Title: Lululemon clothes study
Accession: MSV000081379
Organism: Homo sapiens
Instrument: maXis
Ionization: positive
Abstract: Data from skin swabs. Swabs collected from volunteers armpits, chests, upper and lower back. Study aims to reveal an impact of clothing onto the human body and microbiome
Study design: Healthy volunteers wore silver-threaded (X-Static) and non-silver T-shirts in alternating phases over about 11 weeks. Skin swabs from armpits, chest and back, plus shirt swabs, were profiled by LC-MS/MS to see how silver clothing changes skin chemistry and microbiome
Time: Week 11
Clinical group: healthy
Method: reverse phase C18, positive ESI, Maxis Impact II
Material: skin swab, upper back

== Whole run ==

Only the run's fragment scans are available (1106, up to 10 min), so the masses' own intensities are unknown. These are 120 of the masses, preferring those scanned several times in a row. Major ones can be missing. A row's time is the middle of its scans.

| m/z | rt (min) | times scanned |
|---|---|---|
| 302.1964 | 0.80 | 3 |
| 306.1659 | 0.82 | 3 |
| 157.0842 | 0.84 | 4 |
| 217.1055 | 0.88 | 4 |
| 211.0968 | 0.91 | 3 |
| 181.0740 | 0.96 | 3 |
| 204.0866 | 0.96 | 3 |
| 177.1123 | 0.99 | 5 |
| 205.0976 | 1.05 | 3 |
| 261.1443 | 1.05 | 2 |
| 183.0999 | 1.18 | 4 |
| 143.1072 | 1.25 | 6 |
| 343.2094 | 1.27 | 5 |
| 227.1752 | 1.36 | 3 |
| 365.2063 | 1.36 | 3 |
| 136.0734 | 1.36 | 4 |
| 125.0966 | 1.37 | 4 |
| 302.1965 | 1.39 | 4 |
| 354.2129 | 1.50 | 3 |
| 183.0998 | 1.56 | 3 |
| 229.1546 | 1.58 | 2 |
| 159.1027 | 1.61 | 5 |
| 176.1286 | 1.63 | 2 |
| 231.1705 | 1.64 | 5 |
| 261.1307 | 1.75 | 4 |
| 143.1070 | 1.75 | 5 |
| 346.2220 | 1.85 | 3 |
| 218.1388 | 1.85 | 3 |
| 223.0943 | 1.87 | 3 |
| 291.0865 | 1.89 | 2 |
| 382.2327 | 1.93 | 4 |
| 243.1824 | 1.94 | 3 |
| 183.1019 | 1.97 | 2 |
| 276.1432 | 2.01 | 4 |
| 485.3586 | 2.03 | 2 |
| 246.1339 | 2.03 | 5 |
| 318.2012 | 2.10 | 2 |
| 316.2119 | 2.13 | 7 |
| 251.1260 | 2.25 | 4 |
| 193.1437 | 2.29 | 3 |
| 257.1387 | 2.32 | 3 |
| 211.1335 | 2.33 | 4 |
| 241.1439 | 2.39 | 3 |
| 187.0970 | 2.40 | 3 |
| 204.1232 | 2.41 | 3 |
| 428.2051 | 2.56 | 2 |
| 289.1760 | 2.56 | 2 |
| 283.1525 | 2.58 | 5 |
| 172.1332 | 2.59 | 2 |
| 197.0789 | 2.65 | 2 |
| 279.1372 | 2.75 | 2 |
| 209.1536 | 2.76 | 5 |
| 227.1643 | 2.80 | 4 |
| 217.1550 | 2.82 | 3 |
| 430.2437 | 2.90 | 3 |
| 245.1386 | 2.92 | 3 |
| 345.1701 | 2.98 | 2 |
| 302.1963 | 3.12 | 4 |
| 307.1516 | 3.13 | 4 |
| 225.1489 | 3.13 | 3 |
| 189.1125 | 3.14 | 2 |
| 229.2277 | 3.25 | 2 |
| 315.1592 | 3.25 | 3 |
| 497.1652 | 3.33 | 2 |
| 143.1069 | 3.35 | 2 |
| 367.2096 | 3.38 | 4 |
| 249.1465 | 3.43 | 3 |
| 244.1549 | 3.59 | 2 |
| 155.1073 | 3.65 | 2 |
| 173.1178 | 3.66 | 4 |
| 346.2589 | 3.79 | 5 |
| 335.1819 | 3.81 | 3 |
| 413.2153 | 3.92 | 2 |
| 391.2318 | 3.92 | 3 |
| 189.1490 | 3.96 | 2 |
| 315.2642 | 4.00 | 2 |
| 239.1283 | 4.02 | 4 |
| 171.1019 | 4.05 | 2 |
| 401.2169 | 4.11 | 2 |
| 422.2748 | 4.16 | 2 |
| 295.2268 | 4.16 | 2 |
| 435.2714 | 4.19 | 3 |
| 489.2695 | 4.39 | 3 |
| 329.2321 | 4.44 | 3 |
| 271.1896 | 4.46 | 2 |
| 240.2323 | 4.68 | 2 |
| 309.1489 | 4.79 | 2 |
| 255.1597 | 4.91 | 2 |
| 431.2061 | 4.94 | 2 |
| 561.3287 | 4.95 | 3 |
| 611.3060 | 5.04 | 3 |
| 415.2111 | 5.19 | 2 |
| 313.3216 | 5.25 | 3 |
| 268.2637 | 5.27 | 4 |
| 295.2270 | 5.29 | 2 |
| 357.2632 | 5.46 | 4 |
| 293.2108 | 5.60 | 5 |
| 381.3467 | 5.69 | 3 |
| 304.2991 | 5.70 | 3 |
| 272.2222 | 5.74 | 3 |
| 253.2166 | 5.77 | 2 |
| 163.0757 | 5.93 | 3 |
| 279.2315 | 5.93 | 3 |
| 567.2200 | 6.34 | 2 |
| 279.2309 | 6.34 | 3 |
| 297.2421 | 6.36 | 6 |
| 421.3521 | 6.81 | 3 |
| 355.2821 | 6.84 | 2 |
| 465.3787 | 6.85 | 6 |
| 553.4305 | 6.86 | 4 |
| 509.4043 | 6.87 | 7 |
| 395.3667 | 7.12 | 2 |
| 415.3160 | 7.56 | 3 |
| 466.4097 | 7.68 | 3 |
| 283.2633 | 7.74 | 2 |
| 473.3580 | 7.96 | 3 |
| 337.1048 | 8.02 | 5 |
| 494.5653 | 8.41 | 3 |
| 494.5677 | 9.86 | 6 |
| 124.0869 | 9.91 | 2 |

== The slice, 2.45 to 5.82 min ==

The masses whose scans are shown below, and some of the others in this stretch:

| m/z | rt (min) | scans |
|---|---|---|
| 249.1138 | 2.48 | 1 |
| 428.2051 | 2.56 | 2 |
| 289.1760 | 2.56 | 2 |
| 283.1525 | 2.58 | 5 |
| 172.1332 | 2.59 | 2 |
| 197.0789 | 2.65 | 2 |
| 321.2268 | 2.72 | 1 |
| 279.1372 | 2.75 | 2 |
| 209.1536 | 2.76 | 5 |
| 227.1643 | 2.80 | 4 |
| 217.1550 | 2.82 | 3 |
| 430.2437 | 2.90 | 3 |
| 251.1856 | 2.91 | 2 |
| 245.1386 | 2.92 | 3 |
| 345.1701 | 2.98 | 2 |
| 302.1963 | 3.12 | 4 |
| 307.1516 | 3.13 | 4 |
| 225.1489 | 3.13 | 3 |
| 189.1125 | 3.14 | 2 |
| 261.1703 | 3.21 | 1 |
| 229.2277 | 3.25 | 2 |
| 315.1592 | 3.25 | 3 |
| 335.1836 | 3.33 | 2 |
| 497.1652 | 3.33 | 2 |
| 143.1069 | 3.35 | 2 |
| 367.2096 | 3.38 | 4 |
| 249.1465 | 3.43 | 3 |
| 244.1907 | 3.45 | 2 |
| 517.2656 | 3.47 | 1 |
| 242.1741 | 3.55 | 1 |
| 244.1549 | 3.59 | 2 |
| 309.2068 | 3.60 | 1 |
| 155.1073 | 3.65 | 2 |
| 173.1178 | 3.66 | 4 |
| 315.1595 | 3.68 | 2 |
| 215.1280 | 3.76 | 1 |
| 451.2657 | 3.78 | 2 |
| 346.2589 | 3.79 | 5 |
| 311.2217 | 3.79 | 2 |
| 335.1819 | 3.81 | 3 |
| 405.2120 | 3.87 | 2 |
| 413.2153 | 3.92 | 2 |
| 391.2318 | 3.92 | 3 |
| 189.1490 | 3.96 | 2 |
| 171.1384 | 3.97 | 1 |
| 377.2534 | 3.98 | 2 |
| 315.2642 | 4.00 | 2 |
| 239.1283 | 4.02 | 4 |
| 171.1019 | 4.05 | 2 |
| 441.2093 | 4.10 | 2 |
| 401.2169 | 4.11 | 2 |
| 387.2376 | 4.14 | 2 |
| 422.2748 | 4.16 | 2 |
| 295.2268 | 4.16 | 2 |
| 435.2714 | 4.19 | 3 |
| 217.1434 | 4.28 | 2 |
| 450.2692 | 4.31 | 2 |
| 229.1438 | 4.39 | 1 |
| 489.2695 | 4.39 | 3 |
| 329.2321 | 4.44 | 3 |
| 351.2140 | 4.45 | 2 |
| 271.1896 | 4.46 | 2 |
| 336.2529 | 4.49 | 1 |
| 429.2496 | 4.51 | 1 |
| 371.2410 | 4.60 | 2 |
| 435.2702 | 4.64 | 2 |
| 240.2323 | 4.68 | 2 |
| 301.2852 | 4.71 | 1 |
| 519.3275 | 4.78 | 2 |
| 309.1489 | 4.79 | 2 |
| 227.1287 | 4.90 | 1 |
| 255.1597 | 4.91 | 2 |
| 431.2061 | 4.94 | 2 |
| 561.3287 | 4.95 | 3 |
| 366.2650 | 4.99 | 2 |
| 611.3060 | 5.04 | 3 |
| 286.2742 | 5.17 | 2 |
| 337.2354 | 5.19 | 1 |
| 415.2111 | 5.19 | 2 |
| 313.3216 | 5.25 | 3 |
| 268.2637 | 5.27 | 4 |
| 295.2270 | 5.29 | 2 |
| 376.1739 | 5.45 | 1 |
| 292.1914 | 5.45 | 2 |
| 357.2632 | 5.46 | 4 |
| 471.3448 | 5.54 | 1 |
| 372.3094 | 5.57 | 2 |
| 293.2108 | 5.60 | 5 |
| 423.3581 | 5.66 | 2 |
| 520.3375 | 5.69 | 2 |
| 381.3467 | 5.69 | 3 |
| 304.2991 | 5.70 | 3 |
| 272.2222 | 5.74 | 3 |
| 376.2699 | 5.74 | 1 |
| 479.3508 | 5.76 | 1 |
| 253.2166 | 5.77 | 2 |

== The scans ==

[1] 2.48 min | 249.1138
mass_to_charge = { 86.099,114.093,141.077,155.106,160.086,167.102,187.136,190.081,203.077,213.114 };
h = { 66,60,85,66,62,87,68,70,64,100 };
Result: Unassigned.

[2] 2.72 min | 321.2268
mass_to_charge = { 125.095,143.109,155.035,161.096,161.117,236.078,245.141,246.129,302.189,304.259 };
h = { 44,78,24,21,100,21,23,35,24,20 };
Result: Best ion formula, uncertain: C16H33O6+. Some main peaks are unassigned, so the spectrum may be mixed.

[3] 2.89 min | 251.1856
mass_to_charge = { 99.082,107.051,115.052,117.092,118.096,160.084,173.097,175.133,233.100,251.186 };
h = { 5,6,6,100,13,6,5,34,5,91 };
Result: Tentative formulas, best first: C12H27O5+, score 0.35.

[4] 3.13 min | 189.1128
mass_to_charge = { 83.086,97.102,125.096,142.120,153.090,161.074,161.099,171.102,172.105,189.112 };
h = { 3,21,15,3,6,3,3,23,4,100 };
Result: Ion C9H17O4+, likely [M+H]+ of C9H16O4; structure open.
Structure candidates for C9H16O4 [M+H]+, most likely first:
  Azelaic acid, O=C(O)CCCCCCCC(=O)O: 12%
  not listed: 88%
Peak formulas, by exact mass:
  83.086 C6H11+
  97.102 C7H13+ (loss of C2H4O4)
  125.096 C8H13O+ (loss of CH2O2 + H2O)
  153.090 C9H13O2+ (loss of 2 H2O)
  171.102 C9H15O3+ (loss of H2O)
  189.112 C9H17O4+ (precursor)

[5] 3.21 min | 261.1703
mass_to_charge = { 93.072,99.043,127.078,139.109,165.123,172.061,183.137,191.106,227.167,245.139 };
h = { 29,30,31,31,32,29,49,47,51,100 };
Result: Tentative formulas, best first: C13H25O5+, score 0.30. Fragments with one fitting formula: 93.072 C7H9+.

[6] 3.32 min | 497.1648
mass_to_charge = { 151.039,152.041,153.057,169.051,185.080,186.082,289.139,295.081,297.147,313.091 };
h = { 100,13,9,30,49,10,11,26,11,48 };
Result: Ion C23H29O12+, likely [M+H]+ of C23H28O12; structure open.
Structure candidates for C23H28O12 [M+H]+, most likely first:
  COc1cc(C(=O)OCC2OC(Oc3cc(OC)c(OC)c(OC)c3)C(O)C(O)C2O)ccc1O: 44%
  not listed: 56%
Peak formulas, by exact mass:
  151.039 C8H7O3+
  153.057 C8H9O3+
  169.051 C8H9O4+
  185.080 C9H13O4+
  295.081 C14H15O7+
  297.147 C19H21O3+
  313.091 C14H17O8+

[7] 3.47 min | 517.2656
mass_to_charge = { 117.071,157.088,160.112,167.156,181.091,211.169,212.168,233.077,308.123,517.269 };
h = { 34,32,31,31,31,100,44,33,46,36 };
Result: Tentatively Siponimod, CCc1cc(C(C)=NOCc2ccc(C3CCCCC3)c(C(F)(F)F)c2)ccc1CN1CC(C(=O)O)C1 (C29H35F3N2O3, [M+H]+).
Structure candidates for C29H35F3N2O3 [M+H]+, most likely first:
  Siponimod, CCc1cc(C(C)=NOCc2ccc(C3CCCCC3)c(C(F)(F)F)c2)ccc1CN1CC(C(=O)O)C1: 62%
  not listed: 38%
Peak formulas, by exact mass:
  167.156 C10H19N2+
  517.269 C29H36F3N2O3+ (precursor)

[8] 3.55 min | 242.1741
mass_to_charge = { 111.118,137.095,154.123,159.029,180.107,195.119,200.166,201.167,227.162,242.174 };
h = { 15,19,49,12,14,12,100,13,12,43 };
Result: Best ion formula, uncertain: C13H24NO3+.
Structure candidates for C13H23NO3 [M+H]+, most likely first:
  ethyl (Z,5R)-3-acetamido-5-methyloct-2-enoate, CCCC(C)CC(=CC(=O)OCC)NC(C)=O: 9%
  CC(C)NC(=O)C1CCC(C)(C(=O)O)C1(C)C: 4%
  not listed: 87%
Peak formulas, by exact mass:
  111.118 C8H15+
  137.095 C9H13O+
  154.123 C9H16NO+ (loss of C4H8O2)
  200.166 C11H22NO2+ (loss of C2H2O)
  242.174 C13H24NO3+ (precursor)

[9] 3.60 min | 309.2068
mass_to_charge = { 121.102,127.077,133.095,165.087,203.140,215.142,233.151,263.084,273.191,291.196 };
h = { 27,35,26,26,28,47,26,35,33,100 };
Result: Best ion formula, uncertain: C18H29O4+.

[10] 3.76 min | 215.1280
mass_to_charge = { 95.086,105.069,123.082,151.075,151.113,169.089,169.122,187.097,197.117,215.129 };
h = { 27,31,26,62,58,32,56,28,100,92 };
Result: The ion is C11H19O4+.
Peak formulas, by exact mass:
  95.086 C7H11+
  105.069 C8H9+
  123.082 C8H11O+ (loss of C3H8O3)
  151.075 C9H11O2+
  151.113 C10H15O+ (loss of CH2O2 + H2O)
  169.122 C10H17O2+ (loss of CH2O2)
  187.097 C9H15O4+ (loss of C2H4)
  197.117 C11H17O3+ (loss of H2O)
  215.129 C11H19O4+ (precursor)

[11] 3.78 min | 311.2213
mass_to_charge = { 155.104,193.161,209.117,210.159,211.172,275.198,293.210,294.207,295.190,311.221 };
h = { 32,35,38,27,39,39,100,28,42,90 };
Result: Best ion formula, uncertain: C18H31O4+.
Peak formulas, by exact mass:
  209.117 C12H17O3+
  211.172 C13H23O2+
  275.198 C18H27O2+ (loss of 2 H2O)
  293.210 C18H29O3+ (loss of H2O)
  295.190 C17H27O4+ (loss of CH4)
  311.221 C18H31O4+ (precursor)

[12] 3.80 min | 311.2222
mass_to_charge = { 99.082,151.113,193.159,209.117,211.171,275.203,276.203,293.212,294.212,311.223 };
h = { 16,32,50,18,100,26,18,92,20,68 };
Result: The ion is C18H31O4+.
Peak formulas, by exact mass:
  99.082 C6H11O+
  151.113 C10H15O+
  193.159 C13H21O+
  209.117 C12H17O3+
  211.171 C13H23O2+
  275.203 C18H27O2+ (loss of 2 H2O)
  293.212 C18H29O3+ (loss of H2O)
  311.223 C18H31O4+ (precursor)

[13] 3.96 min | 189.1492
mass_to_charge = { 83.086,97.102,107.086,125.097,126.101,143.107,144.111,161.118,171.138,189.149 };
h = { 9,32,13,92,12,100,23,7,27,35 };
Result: The ion is C10H21O3+.
Peak formulas, by exact mass:
  83.086 C6H11+
  97.102 C7H13+ (loss of C3H8O3)
  107.086 C8H11+
  125.097 C8H13O+
  143.107 C8H15O2+ (loss of C2H6O)
  161.118 C8H17O3+ (loss of C2H4)
  171.138 C10H19O2+ (loss of H2O)
  189.149 C10H21O3+ (precursor)

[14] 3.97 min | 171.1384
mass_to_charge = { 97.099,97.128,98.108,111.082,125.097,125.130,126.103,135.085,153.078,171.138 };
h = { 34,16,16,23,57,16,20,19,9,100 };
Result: Ion C10H19O2+, likely [M+H]+ of C10H18O2; structure open.
Peak formulas, by exact mass:
  97.099 C7H13+ (loss of C3H6O2)
  111.082 C7H11O+ (loss of C3H8O)
  125.097 C8H13O+ (loss of C2H6O)
  171.138 C10H19O2+ (precursor)

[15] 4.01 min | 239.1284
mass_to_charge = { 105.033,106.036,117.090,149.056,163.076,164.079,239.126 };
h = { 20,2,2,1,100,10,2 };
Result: Ion C13H19O4+, likely [M+H]+ of C13H18O4; structure open.
Peak formulas, by exact mass:
  105.033 C7H5O+
  163.076 C10H11O2+ (loss of C3H8O2)
  239.126 C13H19O4+ (precursor)

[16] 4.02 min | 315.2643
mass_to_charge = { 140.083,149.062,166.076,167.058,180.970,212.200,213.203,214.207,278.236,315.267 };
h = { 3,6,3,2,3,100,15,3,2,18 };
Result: The ion is C17H35N2O3+.
Structure candidates for C17H34N2O3 [M+H]+, most likely first:
  2-[3-(decanoylamino)propyl-dimethylazaniumyl]acetate, CCCCCCCCCC(=O)NCCC[N+](C)(C)CC(=O)[O-]: 52%
  not listed: 48%
Peak formulas, by exact mass:
  212.200 C13H26NO+
  315.267 C17H35N2O3+ (precursor)

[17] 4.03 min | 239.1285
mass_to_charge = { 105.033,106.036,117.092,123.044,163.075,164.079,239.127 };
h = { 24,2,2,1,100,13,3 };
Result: Ion C13H19O4+, likely [M+H]+ of C13H18O4; structure open. Likely class: Benzene and substituted derivatives.
Peak formulas, by exact mass:
  105.033 C7H5O+
  163.075 C10H11O2+ (loss of C3H8O2)
  239.127 C13H19O4+ (precursor)

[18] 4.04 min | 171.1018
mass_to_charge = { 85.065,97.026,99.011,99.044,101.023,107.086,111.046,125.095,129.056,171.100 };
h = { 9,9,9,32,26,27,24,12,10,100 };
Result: Ion C9H15O3+, likely [M+H]+ of C9H14O3; structure open.
Peak formulas, by exact mass:
  85.065 C5H9O+ (loss of C4H6O2)
  99.044 C5H7O2+ (loss of C4H8O)
  101.023 C4H5O3+ (loss of C5H10)
  107.086 C8H11+ (loss of CH2O2 + H2O)
  111.046 C6H7O2+ (loss of C3H8O)
  125.095 C8H13O+ (loss of CH2O2)
  129.056 C6H9O3+ (loss of C3H6)
  171.100 C9H15O3+ (precursor)

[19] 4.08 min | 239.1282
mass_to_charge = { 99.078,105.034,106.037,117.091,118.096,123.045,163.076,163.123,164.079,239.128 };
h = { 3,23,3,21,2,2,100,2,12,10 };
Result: Ion C13H19O4+, likely [M+H]+ of C13H18O4; structure open. Likely class: Benzene and substituted derivatives.
Peak formulas, by exact mass:
  105.034 C7H5O+
  117.091 C6H13O2+
  163.076 C10H11O2+ (loss of C3H8O2)
  239.128 C13H19O4+ (precursor)

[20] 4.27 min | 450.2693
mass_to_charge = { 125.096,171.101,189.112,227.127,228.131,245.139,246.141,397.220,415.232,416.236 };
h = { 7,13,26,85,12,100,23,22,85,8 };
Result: Best ion formula, uncertain: C21H40NO9+.
Peak formulas, by exact mass:
  125.096 C8H13O+
  171.101 C9H15O3+
  189.112 C9H17O4+
  227.127 C12H19O4+
  245.139 C12H21O5+
  397.220 C21H33O7+ (loss of 2 H2O + NH3)
  415.232 C21H35O8+ (loss of H2O + NH3)

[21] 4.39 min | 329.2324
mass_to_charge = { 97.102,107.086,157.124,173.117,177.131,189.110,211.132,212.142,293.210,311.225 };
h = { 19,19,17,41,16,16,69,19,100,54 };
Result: Best ion formula, uncertain: C18H33O5+.
Peak formulas, by exact mass:
  97.102 C7H13+
  107.086 C8H11+
  157.124 C9H17O2+
  173.117 C9H17O3+
  189.110 C9H17O4+
  211.132 C12H19O3+
  293.210 C18H29O3+ (loss of 2 H2O)
  311.225 C18H31O4+ (loss of H2O)

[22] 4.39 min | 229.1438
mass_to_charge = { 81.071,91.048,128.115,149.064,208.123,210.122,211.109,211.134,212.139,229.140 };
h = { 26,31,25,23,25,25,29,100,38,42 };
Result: Best ion formula, uncertain: C12H21O4+. Another ion of the same compound would help confirm this.

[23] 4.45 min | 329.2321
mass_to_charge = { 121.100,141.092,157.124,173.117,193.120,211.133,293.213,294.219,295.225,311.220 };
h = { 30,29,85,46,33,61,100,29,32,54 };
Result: Best ion formula, uncertain: C18H33O5+.
Peak formulas, by exact mass:
  121.100 C9H13+
  141.092 C8H13O2+
  157.124 C9H17O2+
  173.117 C9H17O3+
  211.133 C12H19O3+
  293.213 C18H29O3+ (loss of 2 H2O)
  311.220 C18H31O4+ (loss of H2O)

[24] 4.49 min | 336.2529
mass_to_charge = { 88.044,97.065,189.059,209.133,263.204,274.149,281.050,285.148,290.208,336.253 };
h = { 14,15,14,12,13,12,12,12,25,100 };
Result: Best ion formula, uncertain: C20H34NO3+. Some main peaks are unassigned, so the spectrum may be mixed.

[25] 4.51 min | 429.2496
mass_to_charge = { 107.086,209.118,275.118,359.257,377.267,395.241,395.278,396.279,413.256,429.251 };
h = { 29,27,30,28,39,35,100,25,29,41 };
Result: Fragments with one fitting formula: 107.086 C8H11+.

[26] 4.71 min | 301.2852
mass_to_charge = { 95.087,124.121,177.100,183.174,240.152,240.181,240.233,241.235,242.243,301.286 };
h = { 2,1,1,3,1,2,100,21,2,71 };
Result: Ion C17H37N2O2+, likely [M+H]+ of C17H36N2O2; structure open.
Structure candidates for C17H36N2O2 [M+H]+, most likely first:
  lauramidopropyl dimethylamine oxide, CCCCCCCCCCCC(=O)NCCC[N+](C)(C)[O-]: 50%
  not listed: 50%
Peak formulas, by exact mass:
  240.233 C15H30NO+ (loss of C2H7NO)
  301.286 C17H37N2O2+ (precursor)

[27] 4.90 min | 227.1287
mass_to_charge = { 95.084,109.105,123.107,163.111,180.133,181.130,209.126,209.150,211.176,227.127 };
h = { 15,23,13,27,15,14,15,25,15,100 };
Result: Best ion formula, uncertain: C12H19O4+. May be an in-source fragment.

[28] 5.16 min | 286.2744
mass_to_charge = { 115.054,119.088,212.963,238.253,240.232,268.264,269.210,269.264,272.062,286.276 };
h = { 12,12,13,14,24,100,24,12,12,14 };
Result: The ion is C17H36NO2+.
Peak formulas, by exact mass:
  238.253 C16H32N+ (loss of CH4O2)
  240.232 C15H30NO+ (loss of C2H6O)
  268.264 C17H34NO+ (loss of H2O)
  286.276 C17H36NO2+ (precursor)

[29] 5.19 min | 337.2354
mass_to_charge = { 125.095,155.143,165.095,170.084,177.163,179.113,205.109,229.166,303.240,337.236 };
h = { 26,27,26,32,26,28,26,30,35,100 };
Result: Best ion formula, uncertain: C20H33O4+. A better scan would help confirm this. Some main peaks are unassigned, so the spectrum may be mixed.

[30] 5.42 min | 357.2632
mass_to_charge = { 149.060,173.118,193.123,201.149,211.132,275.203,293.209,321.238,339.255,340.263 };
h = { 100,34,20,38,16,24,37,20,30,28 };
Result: Best ion formula, uncertain: C20H37O5+.
Peak formulas, by exact mass:
  149.060 C9H9O2+
  173.118 C9H17O3+
  193.123 C12H17O2+
  201.149 C11H21O3+
  211.132 C12H19O3+
  275.203 C18H27O2+
  293.209 C18H29O3+
  339.255 C20H35O4+ (loss of H2O)

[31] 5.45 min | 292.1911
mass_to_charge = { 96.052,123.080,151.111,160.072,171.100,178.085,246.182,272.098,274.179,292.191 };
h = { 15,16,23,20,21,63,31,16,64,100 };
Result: Ion C17H26NO3+, likely [M+H]+ of C17H25NO3; structure open.

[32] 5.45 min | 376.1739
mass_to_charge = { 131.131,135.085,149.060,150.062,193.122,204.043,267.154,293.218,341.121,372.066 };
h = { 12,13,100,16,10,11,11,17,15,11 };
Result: Best ion formula, uncertain: C20H26NO6+.
Peak formulas, by exact mass:
  149.060 C9H9O2+
  193.122 C12H17O2+

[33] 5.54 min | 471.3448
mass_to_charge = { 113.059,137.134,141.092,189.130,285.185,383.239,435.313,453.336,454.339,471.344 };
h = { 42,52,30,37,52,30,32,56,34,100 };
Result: Best ion formula, uncertain: C30H47O4+.

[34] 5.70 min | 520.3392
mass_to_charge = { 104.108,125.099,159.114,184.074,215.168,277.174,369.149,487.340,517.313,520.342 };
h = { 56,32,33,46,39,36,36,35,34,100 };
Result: Fragments are those of a lysophosphatidylcholine. Mass fits LPC 18:2, C26H50NO7P, as [M+H]+.
Peak formulas, by exact mass:
  104.108 C5H14NO+
  520.342 C26H51NO7P+ (precursor)

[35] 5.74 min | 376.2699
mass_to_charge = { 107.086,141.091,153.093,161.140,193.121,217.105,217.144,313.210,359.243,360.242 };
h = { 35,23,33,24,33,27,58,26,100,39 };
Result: Tentative formulas, best first: C19H38NO6+, score 0.65; C20H34N5O2+, score 0.19. Top candidate: [M+NH4]+ of C19H34O6. Under C19H38NO6+: assigned ions: 360.242 C18H34NO6+, 359.243 C19H35O6+, 217.144 C11H21O4+, 217.105 C10H17O5+, 193.121 C12H17O2+, 153.093 C9H13O2+, 141.091 C8H13O2+, 107.086 C8H11+. Mass differences fit NH3 to 359.243.

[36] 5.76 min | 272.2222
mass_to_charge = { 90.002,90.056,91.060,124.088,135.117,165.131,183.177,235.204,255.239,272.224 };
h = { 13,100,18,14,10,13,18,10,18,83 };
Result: The ion is C15H30NO3+.
Structure candidates for C15H29NO3 [M+H]+, most likely first:
  N-Dodecanoyl-N-methylglycine, CCCCCCCCCCCC(=O)N(C)CC(=O)O: 24%
  3-(dodecanoylamino)propanoic acid, CCCCCCCCCCCC(=O)NCCC(=O)O: 9%
  2-(dodecanoylamino)propanoic acid, CCCCCCCCCCCC(=O)NC(C)C(=O)O: 4%
  not listed: 63%
Peak formulas, by exact mass:
  90.056 C3H8NO2+
  135.117 C10H15+
  272.224 C15H30NO3+ (precursor)

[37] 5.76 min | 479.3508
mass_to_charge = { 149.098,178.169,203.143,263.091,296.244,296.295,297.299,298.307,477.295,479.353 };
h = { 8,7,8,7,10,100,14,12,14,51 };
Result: Best ion formula, uncertain: C24H51N2O5S+.
Structure candidates for C24H50N2O5S [M+H]+, most likely first:
  CCCCCCCCCCCCCCCC(=O)NCCC[N+](C)(C)CC(O)CS(=O)(=O)[O-]: 38%
  not listed: 62%
Peak formulas, by exact mass:
  149.098 C7H17OS+
  203.143 C14H19O+
  296.295 C19H38NO+
  479.353 C24H51N2O5S+ (precursor)

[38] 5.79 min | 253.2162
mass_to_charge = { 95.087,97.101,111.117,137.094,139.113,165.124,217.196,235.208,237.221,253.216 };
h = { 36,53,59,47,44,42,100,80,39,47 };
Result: The ion is C16H29O2+.
Peak formulas, by exact mass:
  95.087 C7H11+
  97.101 C7H13+
  111.117 C8H15+
  137.094 C9H13O+
  139.113 C9H15O+
  217.196 C16H25+ (loss of 2 H2O)
  235.208 C16H27O+ (loss of H2O)
  253.216 C16H29O2+ (precursor)

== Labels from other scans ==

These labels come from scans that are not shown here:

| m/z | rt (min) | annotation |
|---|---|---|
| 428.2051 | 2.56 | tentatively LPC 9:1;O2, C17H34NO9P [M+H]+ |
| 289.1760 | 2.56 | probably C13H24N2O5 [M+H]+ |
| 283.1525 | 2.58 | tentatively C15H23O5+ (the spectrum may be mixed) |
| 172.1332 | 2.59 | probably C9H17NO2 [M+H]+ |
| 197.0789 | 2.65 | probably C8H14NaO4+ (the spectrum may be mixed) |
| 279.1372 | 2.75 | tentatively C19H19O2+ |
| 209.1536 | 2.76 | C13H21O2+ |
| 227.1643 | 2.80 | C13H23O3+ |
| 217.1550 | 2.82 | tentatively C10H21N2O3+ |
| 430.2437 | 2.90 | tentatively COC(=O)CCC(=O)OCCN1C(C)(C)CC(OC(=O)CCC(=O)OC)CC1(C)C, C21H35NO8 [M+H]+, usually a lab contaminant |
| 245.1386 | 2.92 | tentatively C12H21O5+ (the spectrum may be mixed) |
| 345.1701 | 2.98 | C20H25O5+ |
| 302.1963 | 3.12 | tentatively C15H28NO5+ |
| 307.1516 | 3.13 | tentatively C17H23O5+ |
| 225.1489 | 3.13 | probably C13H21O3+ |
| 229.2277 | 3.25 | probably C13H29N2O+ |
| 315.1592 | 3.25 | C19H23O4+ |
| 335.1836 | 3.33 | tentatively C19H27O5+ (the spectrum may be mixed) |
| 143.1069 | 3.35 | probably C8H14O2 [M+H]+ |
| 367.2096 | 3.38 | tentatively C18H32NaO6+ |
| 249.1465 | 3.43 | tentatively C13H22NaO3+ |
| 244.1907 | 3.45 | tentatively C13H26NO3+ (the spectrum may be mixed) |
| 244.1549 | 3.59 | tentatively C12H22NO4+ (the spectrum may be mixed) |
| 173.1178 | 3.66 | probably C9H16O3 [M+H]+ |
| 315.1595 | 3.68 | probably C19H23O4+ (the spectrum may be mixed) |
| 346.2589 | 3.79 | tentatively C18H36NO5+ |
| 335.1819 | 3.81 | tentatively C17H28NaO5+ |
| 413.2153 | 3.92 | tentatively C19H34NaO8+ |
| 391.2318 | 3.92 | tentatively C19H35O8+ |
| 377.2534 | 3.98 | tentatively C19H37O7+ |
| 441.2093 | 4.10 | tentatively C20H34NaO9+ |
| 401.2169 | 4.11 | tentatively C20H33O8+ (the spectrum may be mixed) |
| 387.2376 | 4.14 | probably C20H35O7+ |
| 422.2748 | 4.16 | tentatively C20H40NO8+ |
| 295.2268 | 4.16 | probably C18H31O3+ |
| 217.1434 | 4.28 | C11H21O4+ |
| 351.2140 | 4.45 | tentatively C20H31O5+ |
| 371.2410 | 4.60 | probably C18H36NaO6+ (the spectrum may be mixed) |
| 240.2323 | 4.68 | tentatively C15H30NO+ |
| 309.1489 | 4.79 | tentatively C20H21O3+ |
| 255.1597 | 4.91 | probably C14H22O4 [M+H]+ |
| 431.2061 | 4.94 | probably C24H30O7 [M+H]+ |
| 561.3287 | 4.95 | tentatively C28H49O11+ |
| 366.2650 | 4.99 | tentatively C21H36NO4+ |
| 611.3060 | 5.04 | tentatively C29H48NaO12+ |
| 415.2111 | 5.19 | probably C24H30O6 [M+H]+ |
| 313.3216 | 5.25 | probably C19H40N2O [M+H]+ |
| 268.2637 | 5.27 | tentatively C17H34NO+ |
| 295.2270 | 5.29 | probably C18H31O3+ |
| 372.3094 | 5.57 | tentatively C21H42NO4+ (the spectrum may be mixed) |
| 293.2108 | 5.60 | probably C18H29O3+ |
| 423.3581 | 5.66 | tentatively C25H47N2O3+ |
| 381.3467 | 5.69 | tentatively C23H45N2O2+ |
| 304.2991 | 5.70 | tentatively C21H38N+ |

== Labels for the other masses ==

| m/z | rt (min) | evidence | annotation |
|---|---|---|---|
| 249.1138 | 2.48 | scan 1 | unknown |
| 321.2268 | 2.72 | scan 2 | tentatively C16H33O6+ (the spectrum may be mixed) |
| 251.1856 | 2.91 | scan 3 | unknown |
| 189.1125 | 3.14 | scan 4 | probably C9H16O4 [M+H]+ |
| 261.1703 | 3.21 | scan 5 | unknown |
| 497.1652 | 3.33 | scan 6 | probably C23H28O12 [M+H]+ |
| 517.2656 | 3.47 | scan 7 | tentatively Siponimod, C29H35F3N2O3 [M+H]+ |
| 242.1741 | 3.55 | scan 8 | tentatively C13H24NO3+ |
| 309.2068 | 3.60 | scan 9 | tentatively C18H29O4+ |
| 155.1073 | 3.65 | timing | probably [M+H-H2O]+ of the molecule that gives 173.1178 (C9H16O3) |
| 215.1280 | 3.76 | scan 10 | C11H19O4+ |
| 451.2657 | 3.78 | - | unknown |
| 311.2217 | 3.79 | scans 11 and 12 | tentatively C18H31O4+ |
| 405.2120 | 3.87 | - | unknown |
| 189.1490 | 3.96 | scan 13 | C10H21O3+ |
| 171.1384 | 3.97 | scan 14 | probably C10H18O2 [M+H]+ |
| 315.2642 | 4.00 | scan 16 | C17H35N2O3+ |
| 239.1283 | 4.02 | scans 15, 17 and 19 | probably C13H18O4 [M+H]+ |
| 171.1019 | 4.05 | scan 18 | probably C9H14O3 [M+H]+ |
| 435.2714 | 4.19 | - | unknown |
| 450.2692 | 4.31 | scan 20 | tentatively C21H40NO9+ |
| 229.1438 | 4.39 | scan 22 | tentatively C12H21O4+ |
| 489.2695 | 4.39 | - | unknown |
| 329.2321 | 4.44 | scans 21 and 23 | tentatively C18H33O5+ |
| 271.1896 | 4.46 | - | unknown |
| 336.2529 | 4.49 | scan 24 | tentatively C20H34NO3+ (the spectrum may be mixed) |
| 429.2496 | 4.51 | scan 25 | unknown |
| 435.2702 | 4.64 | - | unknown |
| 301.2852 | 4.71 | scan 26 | probably C17H36N2O2 [M+H]+ |
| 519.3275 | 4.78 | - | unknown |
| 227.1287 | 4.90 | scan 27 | tentatively C12H19O4+ |
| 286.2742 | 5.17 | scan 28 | C17H36NO2+ |
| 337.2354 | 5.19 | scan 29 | tentatively C20H33O4+ (the spectrum may be mixed) |
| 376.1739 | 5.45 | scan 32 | tentatively C20H26NO6+ |
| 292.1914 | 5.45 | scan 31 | probably C17H25NO3 [M+H]+ |
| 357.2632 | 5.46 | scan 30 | tentatively C20H37O5+ |
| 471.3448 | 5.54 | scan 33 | tentatively C30H47O4+ |
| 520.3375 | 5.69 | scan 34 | LPC 18:2, C26H50NO7P [M+H]+ |
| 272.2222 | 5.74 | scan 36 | C15H30NO3+ |
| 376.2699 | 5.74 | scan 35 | unknown |
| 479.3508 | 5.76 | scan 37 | tentatively C24H51N2O5S+ |
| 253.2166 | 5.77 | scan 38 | C16H29O2+ |

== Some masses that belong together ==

- At 3.66 min, 2 masses probably come from one molecule, C9H16O3: 173.1178 [M+H]+ and 155.1073 [M+H-H2O]+.